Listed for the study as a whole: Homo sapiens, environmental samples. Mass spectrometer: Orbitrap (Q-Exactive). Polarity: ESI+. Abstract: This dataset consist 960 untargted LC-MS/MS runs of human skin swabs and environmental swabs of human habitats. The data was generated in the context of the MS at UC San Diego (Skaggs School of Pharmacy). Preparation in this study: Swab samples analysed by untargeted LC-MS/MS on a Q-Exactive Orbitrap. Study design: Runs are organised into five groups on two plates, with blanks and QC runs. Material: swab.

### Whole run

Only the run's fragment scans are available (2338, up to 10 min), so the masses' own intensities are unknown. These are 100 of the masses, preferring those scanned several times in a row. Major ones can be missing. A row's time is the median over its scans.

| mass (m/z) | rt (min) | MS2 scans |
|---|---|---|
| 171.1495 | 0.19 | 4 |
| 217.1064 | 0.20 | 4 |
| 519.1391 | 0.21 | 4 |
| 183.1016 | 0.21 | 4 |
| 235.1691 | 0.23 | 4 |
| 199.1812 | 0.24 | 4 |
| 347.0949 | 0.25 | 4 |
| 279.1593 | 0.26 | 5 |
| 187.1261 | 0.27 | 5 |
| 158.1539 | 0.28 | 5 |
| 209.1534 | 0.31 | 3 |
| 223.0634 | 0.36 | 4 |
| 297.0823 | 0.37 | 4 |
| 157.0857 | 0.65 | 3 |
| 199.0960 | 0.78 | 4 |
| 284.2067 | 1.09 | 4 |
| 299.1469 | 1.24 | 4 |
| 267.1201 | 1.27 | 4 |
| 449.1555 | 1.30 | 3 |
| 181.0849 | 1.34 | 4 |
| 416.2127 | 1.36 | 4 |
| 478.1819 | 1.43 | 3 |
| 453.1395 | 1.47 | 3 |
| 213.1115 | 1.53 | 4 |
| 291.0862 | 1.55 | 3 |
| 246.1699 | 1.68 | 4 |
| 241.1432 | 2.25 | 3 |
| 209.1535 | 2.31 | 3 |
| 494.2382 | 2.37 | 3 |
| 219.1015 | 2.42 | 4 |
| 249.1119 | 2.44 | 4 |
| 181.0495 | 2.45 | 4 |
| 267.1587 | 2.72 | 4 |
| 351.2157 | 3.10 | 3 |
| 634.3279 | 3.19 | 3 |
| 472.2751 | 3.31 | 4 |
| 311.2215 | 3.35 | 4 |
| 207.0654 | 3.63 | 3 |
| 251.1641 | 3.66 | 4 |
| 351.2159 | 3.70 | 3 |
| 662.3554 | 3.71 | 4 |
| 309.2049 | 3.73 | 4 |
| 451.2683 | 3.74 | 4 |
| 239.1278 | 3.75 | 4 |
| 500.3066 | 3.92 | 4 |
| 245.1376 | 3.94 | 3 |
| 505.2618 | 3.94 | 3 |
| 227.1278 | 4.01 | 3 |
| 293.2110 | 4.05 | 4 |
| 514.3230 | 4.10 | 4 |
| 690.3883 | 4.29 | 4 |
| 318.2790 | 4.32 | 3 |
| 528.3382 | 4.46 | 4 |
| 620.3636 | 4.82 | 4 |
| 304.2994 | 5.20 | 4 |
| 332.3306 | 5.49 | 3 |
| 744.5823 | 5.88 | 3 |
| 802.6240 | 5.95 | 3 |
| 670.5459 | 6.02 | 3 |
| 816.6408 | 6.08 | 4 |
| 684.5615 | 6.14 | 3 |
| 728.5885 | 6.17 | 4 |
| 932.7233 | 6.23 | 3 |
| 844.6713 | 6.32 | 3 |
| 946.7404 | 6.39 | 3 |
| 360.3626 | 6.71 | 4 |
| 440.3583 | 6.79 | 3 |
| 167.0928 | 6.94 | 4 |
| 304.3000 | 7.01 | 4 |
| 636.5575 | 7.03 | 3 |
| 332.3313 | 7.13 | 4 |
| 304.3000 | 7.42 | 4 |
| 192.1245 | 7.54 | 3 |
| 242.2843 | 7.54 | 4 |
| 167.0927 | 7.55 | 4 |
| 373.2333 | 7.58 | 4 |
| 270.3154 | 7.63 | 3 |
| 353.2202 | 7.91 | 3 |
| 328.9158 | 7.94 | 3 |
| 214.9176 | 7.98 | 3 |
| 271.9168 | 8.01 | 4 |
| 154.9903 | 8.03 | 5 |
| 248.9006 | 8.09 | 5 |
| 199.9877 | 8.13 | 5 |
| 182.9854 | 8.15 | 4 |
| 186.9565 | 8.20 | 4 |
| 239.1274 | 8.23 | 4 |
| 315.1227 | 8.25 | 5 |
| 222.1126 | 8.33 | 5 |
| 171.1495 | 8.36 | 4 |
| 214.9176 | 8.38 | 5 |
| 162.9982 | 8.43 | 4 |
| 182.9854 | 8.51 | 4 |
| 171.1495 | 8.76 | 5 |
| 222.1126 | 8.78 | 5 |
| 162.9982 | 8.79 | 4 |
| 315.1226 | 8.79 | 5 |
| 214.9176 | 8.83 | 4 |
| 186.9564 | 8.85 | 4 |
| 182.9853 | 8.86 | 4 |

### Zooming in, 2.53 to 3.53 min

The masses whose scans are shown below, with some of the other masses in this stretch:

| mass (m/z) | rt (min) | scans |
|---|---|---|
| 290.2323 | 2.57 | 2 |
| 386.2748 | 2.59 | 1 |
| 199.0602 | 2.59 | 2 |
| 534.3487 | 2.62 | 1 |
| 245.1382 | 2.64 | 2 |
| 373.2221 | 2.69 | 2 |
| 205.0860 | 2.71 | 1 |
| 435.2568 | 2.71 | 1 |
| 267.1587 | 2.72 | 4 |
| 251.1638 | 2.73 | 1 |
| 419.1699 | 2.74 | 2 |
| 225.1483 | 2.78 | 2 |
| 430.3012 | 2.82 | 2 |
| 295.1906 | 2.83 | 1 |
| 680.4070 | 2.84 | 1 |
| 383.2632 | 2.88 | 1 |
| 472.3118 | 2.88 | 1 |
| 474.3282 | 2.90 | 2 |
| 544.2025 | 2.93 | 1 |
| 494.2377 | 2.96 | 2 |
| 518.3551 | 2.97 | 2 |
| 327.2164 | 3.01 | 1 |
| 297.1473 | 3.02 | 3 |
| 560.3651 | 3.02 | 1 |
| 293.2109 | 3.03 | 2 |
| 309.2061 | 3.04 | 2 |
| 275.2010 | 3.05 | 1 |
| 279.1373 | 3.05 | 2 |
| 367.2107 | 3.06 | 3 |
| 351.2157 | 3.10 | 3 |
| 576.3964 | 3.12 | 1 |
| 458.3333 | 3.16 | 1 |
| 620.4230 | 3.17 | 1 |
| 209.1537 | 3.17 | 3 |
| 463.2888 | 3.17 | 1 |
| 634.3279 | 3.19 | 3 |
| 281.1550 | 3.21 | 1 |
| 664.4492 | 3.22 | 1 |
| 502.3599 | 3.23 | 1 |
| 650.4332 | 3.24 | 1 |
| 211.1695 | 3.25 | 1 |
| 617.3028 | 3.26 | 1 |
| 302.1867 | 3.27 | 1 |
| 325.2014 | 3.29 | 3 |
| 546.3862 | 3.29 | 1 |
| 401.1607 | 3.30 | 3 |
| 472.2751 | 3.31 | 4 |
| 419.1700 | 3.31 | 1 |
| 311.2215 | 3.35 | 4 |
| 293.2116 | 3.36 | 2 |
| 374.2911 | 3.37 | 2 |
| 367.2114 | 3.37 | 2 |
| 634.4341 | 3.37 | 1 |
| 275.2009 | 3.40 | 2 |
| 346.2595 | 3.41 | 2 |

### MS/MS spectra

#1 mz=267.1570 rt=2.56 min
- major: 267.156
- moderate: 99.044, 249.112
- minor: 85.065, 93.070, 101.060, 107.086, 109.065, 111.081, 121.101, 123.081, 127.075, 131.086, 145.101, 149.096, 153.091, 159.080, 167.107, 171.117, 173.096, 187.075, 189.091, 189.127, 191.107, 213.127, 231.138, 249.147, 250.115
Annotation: Ion C13H24NaO4+, likely [M+Na]+ of C13H24O4; structure open. This ion alone may not settle the call. Confidence 0.92.
Peaks:
- 267.156 C13H24NaO4+ (precursor)
- 249.147 C13H22NaO3+ (H2O lost)
- 189.127 C13H17O+
- 171.117 C13H15+
- 167.107 C10H15O2+
- 153.091 C9H13O2+
- 149.096 C10H13O+
- 145.101 C11H13+
- 131.086 C10H11+
- 127.075 C7H11O2+
- 123.081 C8H11O+
- 121.101 C9H13+
- 111.081 C7H11O+
- 109.065 C7H9O+
- 107.086 C8H11+
- 101.060 C5H9O2+
- 99.044 C5H7O2+
- 93.070 C7H9+
- 85.065 C5H9O+

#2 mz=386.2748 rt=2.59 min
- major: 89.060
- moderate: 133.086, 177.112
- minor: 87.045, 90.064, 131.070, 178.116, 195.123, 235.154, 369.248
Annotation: Ion C17H40NO8+, likely [M+NH4]+ of C17H36O8; structure open. Confidence 0.99. Likely class: Organooxygen compounds.
Peaks:
- 369.248 C17H37O8+ (NH3 lost)
- 177.112 C8H17O4+
- 131.070 C6H11O3+
- 89.060 C4H9O2+
- 87.045 C4H7O2+
Candidates for C17H36O8 [M+NH4]+, with the chance of each:
- 7% CC(O)COC(C)COC(C)COCCOCCOCCOCCO (in silico)
- 6% CC(CO)OCC(C)OCC(C)OCCOCCOCCOCCO (in silico)
- 87% other

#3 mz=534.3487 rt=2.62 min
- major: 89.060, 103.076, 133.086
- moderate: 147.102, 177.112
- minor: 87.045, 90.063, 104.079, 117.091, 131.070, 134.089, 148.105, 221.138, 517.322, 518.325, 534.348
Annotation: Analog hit: dodecaethylene glycol | OCCOCCOCCOCCOCCOCCOCCOCCOCCOCCOCCOCCO | [M+NH4]+ | delta -30.0106 | -CH2O. 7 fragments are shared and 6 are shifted. So [M+NH4]+ of C23H48O12. The link is tentative.
Peaks:
- 534.348 C23H52NO12+ (precursor)
- 517.322 C23H49O12+ (NH3 lost)
- 221.138 C10H21O5+
- 177.112 C8H17O4+
- 147.102 C7H15O3+
- 131.070 C6H11O3+
- 117.091 C6H13O2+
- 103.076 C5H11O2+
- 89.060 C4H9O2+
- 87.045 C4H7O2+

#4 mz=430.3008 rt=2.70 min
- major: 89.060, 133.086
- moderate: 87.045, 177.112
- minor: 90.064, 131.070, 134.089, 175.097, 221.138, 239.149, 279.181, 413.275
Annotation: Ion C19H44NO9+, likely [M+NH4]+ of C19H40O9; structure open. Confidence 0.98. Likely class: Organooxygen compounds.
Peaks:
- 413.275 C19H41O9+ (NH3 lost)
- 239.149 C10H23O6+
- 221.138 C10H21O5+
- 177.112 C8H17O4+
- 131.070 C6H11O3+
- 89.060 C4H9O2+
- 87.045 C4H7O2+
Candidates for C19H40O9 [M+NH4]+, with the chance of each:
- 15% CC(CO)OCC(C)OCC(C)OCCOCCOCCOCCOCCO (in silico)
- 7% CCCOCCOCCOCCOCCOCCOCCOCCOCCO
- 4% CC(C)OCCOCCOCCOCCOCCOCCOCCOCCO
- 3% CC(O)COC(C)COC(C)COCCOCCOCCOCCOCCO (in silico)
- 71% other

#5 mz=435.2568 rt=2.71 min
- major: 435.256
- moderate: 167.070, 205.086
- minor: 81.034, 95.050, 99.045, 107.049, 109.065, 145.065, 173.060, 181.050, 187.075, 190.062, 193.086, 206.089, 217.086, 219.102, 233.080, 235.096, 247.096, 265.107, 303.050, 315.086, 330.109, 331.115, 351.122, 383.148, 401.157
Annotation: Ion C19H40NaO9+, likely [M+Na]+ of C19H40O9; structure open. Confidence 0.92. Likely class: Organooxygen compounds. This ion alone may not settle the call.
Peaks:
- 435.256 C19H40NaO9+ (precursor)
- 219.102 C13H15O3+
- 205.086 C12H13O3+
- 193.086 C11H13O3+
- 187.075 C12H11O2+
- 181.050 C9H9O4+
- 173.060 C11H9O2+
- 167.070 C9H11O3+
- 145.065 C10H9O+
- 109.065 C7H9O+
- 107.049 C7H7O+
- 99.045 C5H7O2+
- 95.050 C6H7O+
- 81.034 C5H5O+

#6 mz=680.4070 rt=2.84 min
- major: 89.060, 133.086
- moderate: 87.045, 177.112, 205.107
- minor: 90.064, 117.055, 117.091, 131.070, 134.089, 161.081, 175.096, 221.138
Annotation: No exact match. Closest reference: HO-PEG14-OH, OCCOCCOCCOCCOCCOCCOCCOCCOCCOCCOCCOCCOCCOCCO ([M+NH4]+ 652.4114), shifted by +27.9949 (+CO). 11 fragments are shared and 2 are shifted. That gives C29H58O16 ([M+NH4]+). The scaffold is a hypothesis.
Peaks:
- 221.138 C10H21O5+
- 205.107 C9H17O5+
- 177.112 C8H17O4+
- 175.096 C8H15O4+
- 161.081 C7H13O4+
- 131.070 C6H11O3+
- 117.091 C6H13O2+
- 117.055 C5H9O3+
- 89.060 C4H9O2+
- 87.045 C4H7O2+

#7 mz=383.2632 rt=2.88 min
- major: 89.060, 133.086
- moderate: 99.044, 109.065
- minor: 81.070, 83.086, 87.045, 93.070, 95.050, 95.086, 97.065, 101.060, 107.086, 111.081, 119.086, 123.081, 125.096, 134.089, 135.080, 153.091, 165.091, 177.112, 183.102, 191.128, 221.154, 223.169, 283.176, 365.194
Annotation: Ion C18H39O8+, likely [M+H]+ of C18H38O8; structure open. Confidence 0.95. Likely class: Organooxygen compounds.
Peaks:
- 283.176 C12H27O7+
- 191.128 C9H19O4+
- 183.102 C10H15O3+
- 177.112 C8H17O4+
- 165.091 C10H13O2+
- 153.091 C9H13O2+
- 135.080 C9H11O+
- 125.096 C8H13O+
- 123.081 C8H11O+
- 119.086 C9H11+
- 111.081 C7H11O+
- 109.065 C7H9O+
- 107.086 C8H11+
- 101.060 C5H9O2+
- 99.044 C5H7O2+
- 97.065 C6H9O+
- 95.086 C7H11+
- 95.050 C6H7O+
- 93.070 C7H9+
- 89.060 C4H9O2+
- 87.045 C4H7O2+
- 83.086 C6H11+
- 81.070 C6H9+

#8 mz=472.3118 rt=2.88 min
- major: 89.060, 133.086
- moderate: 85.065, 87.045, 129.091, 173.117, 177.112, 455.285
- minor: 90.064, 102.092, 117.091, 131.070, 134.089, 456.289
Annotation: Ion C21H46NO10+, likely [M+NH4]+ of C21H42O10; structure open. Confidence 0.95.
Peaks:
- 455.285 C21H43O10+ (NH3 lost)
- 177.112 C8H17O4+
- 173.117 C9H17O3+
- 131.070 C6H11O3+
- 129.091 C7H13O2+
- 117.091 C6H13O2+
- 89.060 C4H9O2+
- 87.045 C4H7O2+
- 85.065 C5H9O+
Candidates for C21H42O10 [M+NH4]+, with the chance of each:
- 46% C=CCOCCOCCOCCOCCOCCOCCOCCOCCOCCO
- 54% other

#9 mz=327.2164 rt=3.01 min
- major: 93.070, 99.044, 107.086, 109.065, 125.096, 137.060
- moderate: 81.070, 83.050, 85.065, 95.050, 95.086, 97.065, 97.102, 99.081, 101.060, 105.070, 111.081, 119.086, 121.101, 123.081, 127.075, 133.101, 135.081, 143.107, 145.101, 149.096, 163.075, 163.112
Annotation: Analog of Sterebin A (CC(=O)C=CC1C(C)(O)C(O)C(O)C2C(C)(C)CCCC21C); mass difference +15.9949, +O. (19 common, 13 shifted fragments) Likely C18H30O5, observed as [M+H]+. Treat the relationship as a lead only.
Peaks:
- 163.112 C11H15O+
- 149.096 C10H13O+
- 145.101 C11H13+
- 137.060 C8H9O2+
- 135.081 C9H11O+
- 127.075 C7H11O2+
- 125.096 C8H13O+
- 123.081 C8H11O+
- 121.101 C9H13+
- 119.086 C9H11+
- 111.081 C7H11O+
- 109.065 C7H9O+
- 107.086 C8H11+
- 105.070 C8H9+
- 101.060 C5H9O2+
- 99.081 C6H11O+
- 99.044 C5H7O2+
- 97.102 C7H13+
- 97.065 C6H9O+
- 95.086 C7H11+
- 95.050 C6H7O+
- 93.070 C7H9+
- 85.065 C5H9O+
- 83.050 C5H7O+
- 81.070 C6H9+

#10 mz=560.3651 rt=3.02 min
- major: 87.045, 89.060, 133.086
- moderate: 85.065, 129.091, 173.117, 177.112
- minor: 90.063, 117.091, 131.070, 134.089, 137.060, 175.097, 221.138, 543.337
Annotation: Ion C25H54NO12+, likely [M+NH4]+ of C25H50O12; structure open. Confidence 0.95. Likely class: Organooxygen compounds.
Peaks:
- 543.337 C25H51O12+ (NH3 lost)
- 177.112 C8H17O4+
- 173.117 C9H17O3+
- 137.060 C8H9O2+
- 131.070 C6H11O3+
- 129.091 C7H13O2+
- 117.091 C6H13O2+
- 89.060 C4H9O2+
- 87.045 C4H7O2+
- 85.065 C5H9O+
Candidates for C25H50O12 [M+NH4]+, with the chance of each:
- 44% C=CCOCCOCCOCCOCCOCCOCCOCCOCCOCCOCCOCCO
- 5% CC(C)(C)OC(=O)CCOCCOCCOCCOCCOCCOCCOCCOCCOCCO
- 3% C=C(C)OCCOCCOCCOCCOCCOCCOCCOCCOCCOCCOCCO (in silico)
- 48% other

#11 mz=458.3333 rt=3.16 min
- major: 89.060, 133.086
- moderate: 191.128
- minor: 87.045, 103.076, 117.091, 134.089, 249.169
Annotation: Ion C21H48NO9+, likely [M+NH4]+ of C21H44O9; structure open. Confidence 0.96. Likely class: Organooxygen compounds.
Peaks:
- 191.128 C9H19O4+
- 89.060 C4H9O2+
- 87.045 C4H7O2+
Candidates for C21H44O9 [M+NH4]+, with the chance of each:
- 9% CC(CO)OCC(C)OCC(C)OCC(C)OCC(C)OCCOCCOCCO (in silico)
- 4% CC(O)COC(C)COC(C)COC(C)COC(C)COCCOCCOCCO (in silico)
- 87% other

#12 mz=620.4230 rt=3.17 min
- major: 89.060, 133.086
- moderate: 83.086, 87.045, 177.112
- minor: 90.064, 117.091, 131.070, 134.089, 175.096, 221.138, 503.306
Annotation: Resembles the [M+NH4]+ spectrum of dodecaethylene glycol (OCCOCCOCCOCCOCCOCCOCCOCCOCCOCCOCCOCCO, m/z 564.3590); the precursor differs by +C4H8. (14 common, 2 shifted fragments) Likely C28H58O13, observed as [M+NH4]+. The link is tentative.
Peaks:
- 503.306 C22H47O12+
- 221.138 C10H21O5+
- 177.112 C8H17O4+
- 175.096 C8H15O4+
- 131.070 C6H11O3+
- 117.091 C6H13O2+
- 89.060 C4H9O2+
- 87.045 C4H7O2+

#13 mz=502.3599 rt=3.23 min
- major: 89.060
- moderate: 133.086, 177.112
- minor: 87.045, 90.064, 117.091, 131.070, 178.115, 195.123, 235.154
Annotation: Ion C23H52NO10+, likely [M+NH4]+ of C23H48O10; structure open. Confidence 0.91. Likely class: Organooxygen compounds.
Peaks:
- 235.154 C11H23O5+
- 177.112 C8H17O4+
- 131.070 C6H11O3+
- 89.060 C4H9O2+
- 87.045 C4H7O2+
Candidates for C23H48O10 [M+NH4]+, with the chance of each:
- 9% CC(CO)OCC(C)OCC(C)OCC(C)OCC(C)OCCOCCOCCOCCO (in silico)
- 8% CC(O)COC(C)COC(C)COC(C)COC(C)COCCOCCOCCOCCO (in silico)
- 83% other

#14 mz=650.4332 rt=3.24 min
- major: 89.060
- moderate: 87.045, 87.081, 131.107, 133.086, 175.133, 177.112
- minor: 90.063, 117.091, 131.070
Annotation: Ion C29H64NO14+, likely [M+NH4]+ of C29H60O14; structure open. Confidence 0.73. Likely class: Organooxygen compounds.
Peaks:
- 177.112 C8H17O4+
- 175.133 C9H19O3+
- 131.107 C7H15O2+
- 117.091 C6H13O2+
- 89.060 C4H9O2+
- 87.081 C5H11O+
- 87.045 C4H7O2+
Candidates for C29H60O14 [M+NH4]+, with the chance of each:
- 9% CCCOCCOCCOCCOCCOCCOCCOCCOCCOCCOCCOCCOCCOCCO (in silico)
- 6% CC(C)OCCOCCOCCOCCOCCOCCOCCOCCOCCOCCOCCOCCOCCO (in silico)
- 85% other

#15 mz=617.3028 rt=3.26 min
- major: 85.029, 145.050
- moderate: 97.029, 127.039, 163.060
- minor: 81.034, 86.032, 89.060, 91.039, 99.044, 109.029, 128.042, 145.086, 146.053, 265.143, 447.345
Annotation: Ion C26H49O16+, likely [M+H]+ of C26H48O16; structure open. Confidence 0.92.
Peaks:
- 265.143 C15H21O4+
- 163.060 C6H11O5+
- 145.086 C7H13O3+
- 145.050 C6H9O4+
- 127.039 C6H7O3+
- 109.029 C6H5O2+
- 99.044 C5H7O2+
- 97.029 C5H5O2+
- 91.039 C3H7O3+
- 85.029 C4H5O2+
- 81.034 C5H5O+

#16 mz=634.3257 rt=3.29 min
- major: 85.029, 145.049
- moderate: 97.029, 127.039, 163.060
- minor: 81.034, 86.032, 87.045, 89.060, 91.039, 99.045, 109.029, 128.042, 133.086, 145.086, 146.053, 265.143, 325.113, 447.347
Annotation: Comes out with scan 15, and the two masses fit one molecule, C26H48O16, as [M+H]+ there and [M+NH4]+ here. That would make the ion C26H52NO16+.
Peaks:
- 325.113 C12H21O10+
- 163.060 C6H11O5+
- 145.049 C6H9O4+
- 127.039 C6H7O3+
- 109.029 C6H5O2+
- 99.045 C5H7O2+
- 97.029 C5H5O2+
- 91.039 C3H7O3+
- 89.060 C4H9O2+
- 87.045 C4H7O2+
- 85.029 C4H5O2+
- 81.034 C5H5O+
Candidates for C26H48O16 [M+NH4]+, with the chance of each:
- 9% CCCCCCCCOC1OC(COC2OC(COC3OC(CO)C(O)C(O)C3O)C(O)C(O)C2O)C(O)C(O)C1O
- 7% CCCCCCCCOC1OC(COC2OC(CO)C(O)C(O)C2O)C(O)C(OC2OC(CO)C(O)C(O)C2O)C1O
- 4% CCCCCCCCOC1OC(CO)C(OC2OC(CO)C(OC3OC(CO)C(O)C(O)C3O)C(O)C2O)C(O)C1O
- 80% other

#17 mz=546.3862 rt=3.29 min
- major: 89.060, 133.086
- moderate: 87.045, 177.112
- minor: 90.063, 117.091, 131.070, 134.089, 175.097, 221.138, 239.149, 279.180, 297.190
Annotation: Ion C25H56NO11+, likely [M+NH4]+ of C25H52O11; structure open. Confidence 0.95.
Peaks:
- 239.149 C10H23O6+
- 221.138 C10H21O5+
- 177.112 C8H17O4+
- 131.070 C6H11O3+
- 89.060 C4H9O2+
- 87.045 C4H7O2+
Candidates for C25H52O11 [M+NH4]+, with the chance of each:
- 11% CC(CO)OCC(C)OCC(C)OCC(C)OCC(C)OCCOCCOCCOCCOCCO (in silico)
- 5% CC(O)COC(C)COC(C)COC(C)COC(C)COCCOCCOCCOCCOCCO (in silico)
- 84% other

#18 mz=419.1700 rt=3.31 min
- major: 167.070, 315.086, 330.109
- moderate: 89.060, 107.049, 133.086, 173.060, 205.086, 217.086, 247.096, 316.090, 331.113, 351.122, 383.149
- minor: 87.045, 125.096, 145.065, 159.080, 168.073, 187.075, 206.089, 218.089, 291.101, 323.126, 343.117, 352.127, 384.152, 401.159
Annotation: [M+H]+ of C22H26O8; probably syringaresinol, COc1cc(C2OCC3C(c4cc(OC)c(O)c(OC)c4)OCC23)cc(OC)c1O or a near isomer. Confidence 0.78.
Peaks:
- 401.159 C22H25O7+ (H2O lost)
- 383.149 C22H23O6+ (2 H2O lost)
- 351.122 C21H19O5+
- 343.117 C19H19O6+ (C3H8O2 lost)
- 330.109 C18H18O6+•
- 315.086 C17H15O6+
- 291.101 C19H15O3+
- 247.096 C14H15O4+
- 217.086 C13H13O3+
- 205.086 C12H13O3+
- 187.075 C12H11O2+
- 173.060 C11H9O2+
- 167.070 C9H11O3+
- 159.080 C11H11O+
- 145.065 C10H9O+
- 125.096 C8H13O+
- 107.049 C7H7O+
- 89.060 C4H9O2+
- 87.045 C4H7O2+
Candidates for C22H26O8 [M+H]+, with the chance of each:
- 33% syringaresinol, COc1cc(C2OCC3C(c4cc(OC)c(O)c(OC)c4)OCC23)cc(OC)c1O
- 67% other

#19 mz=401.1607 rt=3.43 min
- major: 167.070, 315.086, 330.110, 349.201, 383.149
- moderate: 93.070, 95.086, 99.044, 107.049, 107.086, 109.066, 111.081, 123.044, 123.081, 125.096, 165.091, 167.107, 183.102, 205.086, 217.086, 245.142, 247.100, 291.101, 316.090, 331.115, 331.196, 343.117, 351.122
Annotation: Elutes with scan 18, and together they fit one molecule, C22H26O8, as [M+H]+ there and [M+H-H2O]+ here. So this ion is probably C22H25O7+.
Peaks:
- 383.149 C22H23O6+ (H2O lost)
- 351.122 C21H19O5+
- 343.117 C19H19O6+ (C3H6O lost)
- 330.110 C18H18O6+•
- 315.086 C17H15O6+ (C5H10O lost)
- 291.101 C19H15O3+
- 217.086 C13H13O3+
- 205.086 C12H13O3+
- 183.102 C10H15O3+
- 167.107 C10H15O2+
- 167.070 C9H11O3+
- 165.091 C10H13O2+
- 125.096 C8H13O+
- 123.081 C8H11O+
- 123.044 C7H7O2+
- 111.081 C7H11O+
- 107.086 C8H11+
- 107.049 C7H7O+
- 99.044 C5H7O2+
- 95.086 C7H11+
- 93.070 C7H9+

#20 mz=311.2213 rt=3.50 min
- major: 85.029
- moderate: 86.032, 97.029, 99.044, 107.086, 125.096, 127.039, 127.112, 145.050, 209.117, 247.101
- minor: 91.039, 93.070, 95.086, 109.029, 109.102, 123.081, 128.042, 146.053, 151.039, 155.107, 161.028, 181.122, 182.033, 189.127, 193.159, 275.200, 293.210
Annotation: Small ions: 127.112 C8H15O+, 127.039 C6H7O3+, 125.096 C8H13O+, 123.081 C8H11O+, 109.102 C8H13+, 109.029 C6H5O2+, 107.086 C8H11+, 99.044 C5H7O2+, 97.029 C5H5O2+, 95.086 C7H11+, 93.070 C7H9+, 91.039 C3H7O3+, 85.029 C4H5O2+. No formula scored well. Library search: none.

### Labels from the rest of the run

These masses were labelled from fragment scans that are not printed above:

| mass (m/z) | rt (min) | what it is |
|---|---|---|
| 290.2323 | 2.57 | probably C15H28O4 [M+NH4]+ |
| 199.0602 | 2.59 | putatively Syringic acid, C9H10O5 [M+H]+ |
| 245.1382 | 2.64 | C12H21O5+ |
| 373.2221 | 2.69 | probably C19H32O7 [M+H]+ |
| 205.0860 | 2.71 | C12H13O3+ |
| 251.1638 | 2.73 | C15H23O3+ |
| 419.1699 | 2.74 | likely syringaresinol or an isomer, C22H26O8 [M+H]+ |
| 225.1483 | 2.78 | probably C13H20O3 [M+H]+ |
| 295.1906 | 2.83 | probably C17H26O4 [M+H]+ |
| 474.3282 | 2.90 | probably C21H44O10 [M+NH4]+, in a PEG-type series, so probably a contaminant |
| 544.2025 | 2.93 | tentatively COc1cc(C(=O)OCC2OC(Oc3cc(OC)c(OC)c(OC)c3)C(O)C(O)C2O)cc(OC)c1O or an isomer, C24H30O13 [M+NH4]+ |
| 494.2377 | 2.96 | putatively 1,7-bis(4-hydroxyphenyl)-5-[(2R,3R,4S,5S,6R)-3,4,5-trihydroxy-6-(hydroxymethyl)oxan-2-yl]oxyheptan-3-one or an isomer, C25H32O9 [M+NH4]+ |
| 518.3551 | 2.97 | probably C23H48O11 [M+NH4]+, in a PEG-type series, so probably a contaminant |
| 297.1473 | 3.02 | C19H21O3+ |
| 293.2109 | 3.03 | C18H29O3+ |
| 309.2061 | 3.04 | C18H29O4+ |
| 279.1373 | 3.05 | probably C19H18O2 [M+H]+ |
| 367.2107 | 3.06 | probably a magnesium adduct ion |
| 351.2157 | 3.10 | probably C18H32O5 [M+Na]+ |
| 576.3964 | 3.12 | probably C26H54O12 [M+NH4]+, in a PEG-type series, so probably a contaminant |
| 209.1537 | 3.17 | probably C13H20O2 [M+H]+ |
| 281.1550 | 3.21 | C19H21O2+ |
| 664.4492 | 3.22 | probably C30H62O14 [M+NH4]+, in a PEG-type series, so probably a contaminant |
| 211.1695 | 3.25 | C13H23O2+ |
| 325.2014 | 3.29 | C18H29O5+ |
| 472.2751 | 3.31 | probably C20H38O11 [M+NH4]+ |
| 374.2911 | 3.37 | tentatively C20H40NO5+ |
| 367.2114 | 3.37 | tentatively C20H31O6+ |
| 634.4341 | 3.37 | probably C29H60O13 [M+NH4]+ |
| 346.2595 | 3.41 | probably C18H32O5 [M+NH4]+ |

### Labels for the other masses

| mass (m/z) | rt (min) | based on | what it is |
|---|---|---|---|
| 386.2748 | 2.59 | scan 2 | probably C17H36O8 [M+NH4]+, in a PEG-type series, so probably a contaminant |
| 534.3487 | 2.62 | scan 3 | probably C23H48O12 [M+NH4]+, in a PEG-type series, so probably a contaminant |
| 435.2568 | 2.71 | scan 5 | probably C19H40O9 [M+Na]+ |
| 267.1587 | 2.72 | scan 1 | probably C13H24O4 [M+Na]+ |
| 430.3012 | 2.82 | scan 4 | probably C19H40O9 [M+NH4]+, in a PEG-type series, so probably a contaminant |
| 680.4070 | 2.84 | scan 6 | probably C29H58O16 [M+NH4]+, in a PEG-type series, so probably a contaminant |
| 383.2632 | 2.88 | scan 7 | probably C18H38O8 [M+H]+ |
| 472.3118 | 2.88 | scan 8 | probably C21H42O10 [M+NH4]+, in a PEG-type series, so probably a contaminant |
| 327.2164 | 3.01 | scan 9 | probably C18H30O5 [M+H]+ |
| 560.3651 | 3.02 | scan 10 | probably C25H50O12 [M+NH4]+, in a PEG-type series, so probably a contaminant |
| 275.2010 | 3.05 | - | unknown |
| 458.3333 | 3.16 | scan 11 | probably C21H44O9 [M+NH4]+, in a PEG-type series, so probably a contaminant |
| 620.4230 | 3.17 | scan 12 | probably C28H58O13 [M+NH4]+, in a PEG-type series, so probably a contaminant |
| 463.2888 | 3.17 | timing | probably [M+Na]+ of the molecule that gives 458.3333 (C21H44O9), in a PEG-type series, so probably a contaminant |
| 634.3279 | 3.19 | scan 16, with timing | probably [M+NH4]+ of the molecule that gives 617.3028 (C26H48O16) |
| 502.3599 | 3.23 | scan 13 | probably C23H48O10 [M+NH4]+, in a PEG-type series, so probably a contaminant |
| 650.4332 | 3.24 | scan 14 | probably C29H60O14 [M+NH4]+, in a PEG-type series, so probably a contaminant |
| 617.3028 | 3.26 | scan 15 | probably C26H48O16 [M+H]+ |
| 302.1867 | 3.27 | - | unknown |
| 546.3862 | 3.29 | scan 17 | probably C25H52O11 [M+NH4]+, in a PEG-type series, so probably a contaminant |
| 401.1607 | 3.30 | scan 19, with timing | probably [M+H-H2O]+ of the molecule that gives 419.1700 (likely syringaresinol or an isomer) |
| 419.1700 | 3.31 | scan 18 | likely syringaresinol or an isomer, C22H26O8 [M+H]+ |
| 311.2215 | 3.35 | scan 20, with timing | probably [M+H-H2O]+ of the molecule that gives 346.2595 (C18H32O5) |
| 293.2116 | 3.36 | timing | probably [M+H-2H2O]+ of the molecule that gives 346.2595 (C18H32O5) |
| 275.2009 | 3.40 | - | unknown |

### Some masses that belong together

- At 3.16 min, 2 masses probably come from one molecule, C21H44O9, in a PEG-type series, so probably a contaminant: 458.3333 [M+NH4]+ and 463.2888 [M+Na]+.
- At 3.26 min, 2 masses probably come from one molecule, C26H48O16: 617.3028 [M+H]+ and 634.3279 [M+NH4]+.
- At 3.31 min, 2 masses probably come from one molecule, likely syringaresinol or an isomer (C22H26O8): 419.1700 [M+H]+ and 401.1607 [M+H-H2O]+.
- At 3.41 min, 3 masses probably come from one molecule, C18H32O5: 346.2595 [M+NH4]+, 311.2215 [M+H-H2O]+ and 293.2116 [M+H-2H2O]+.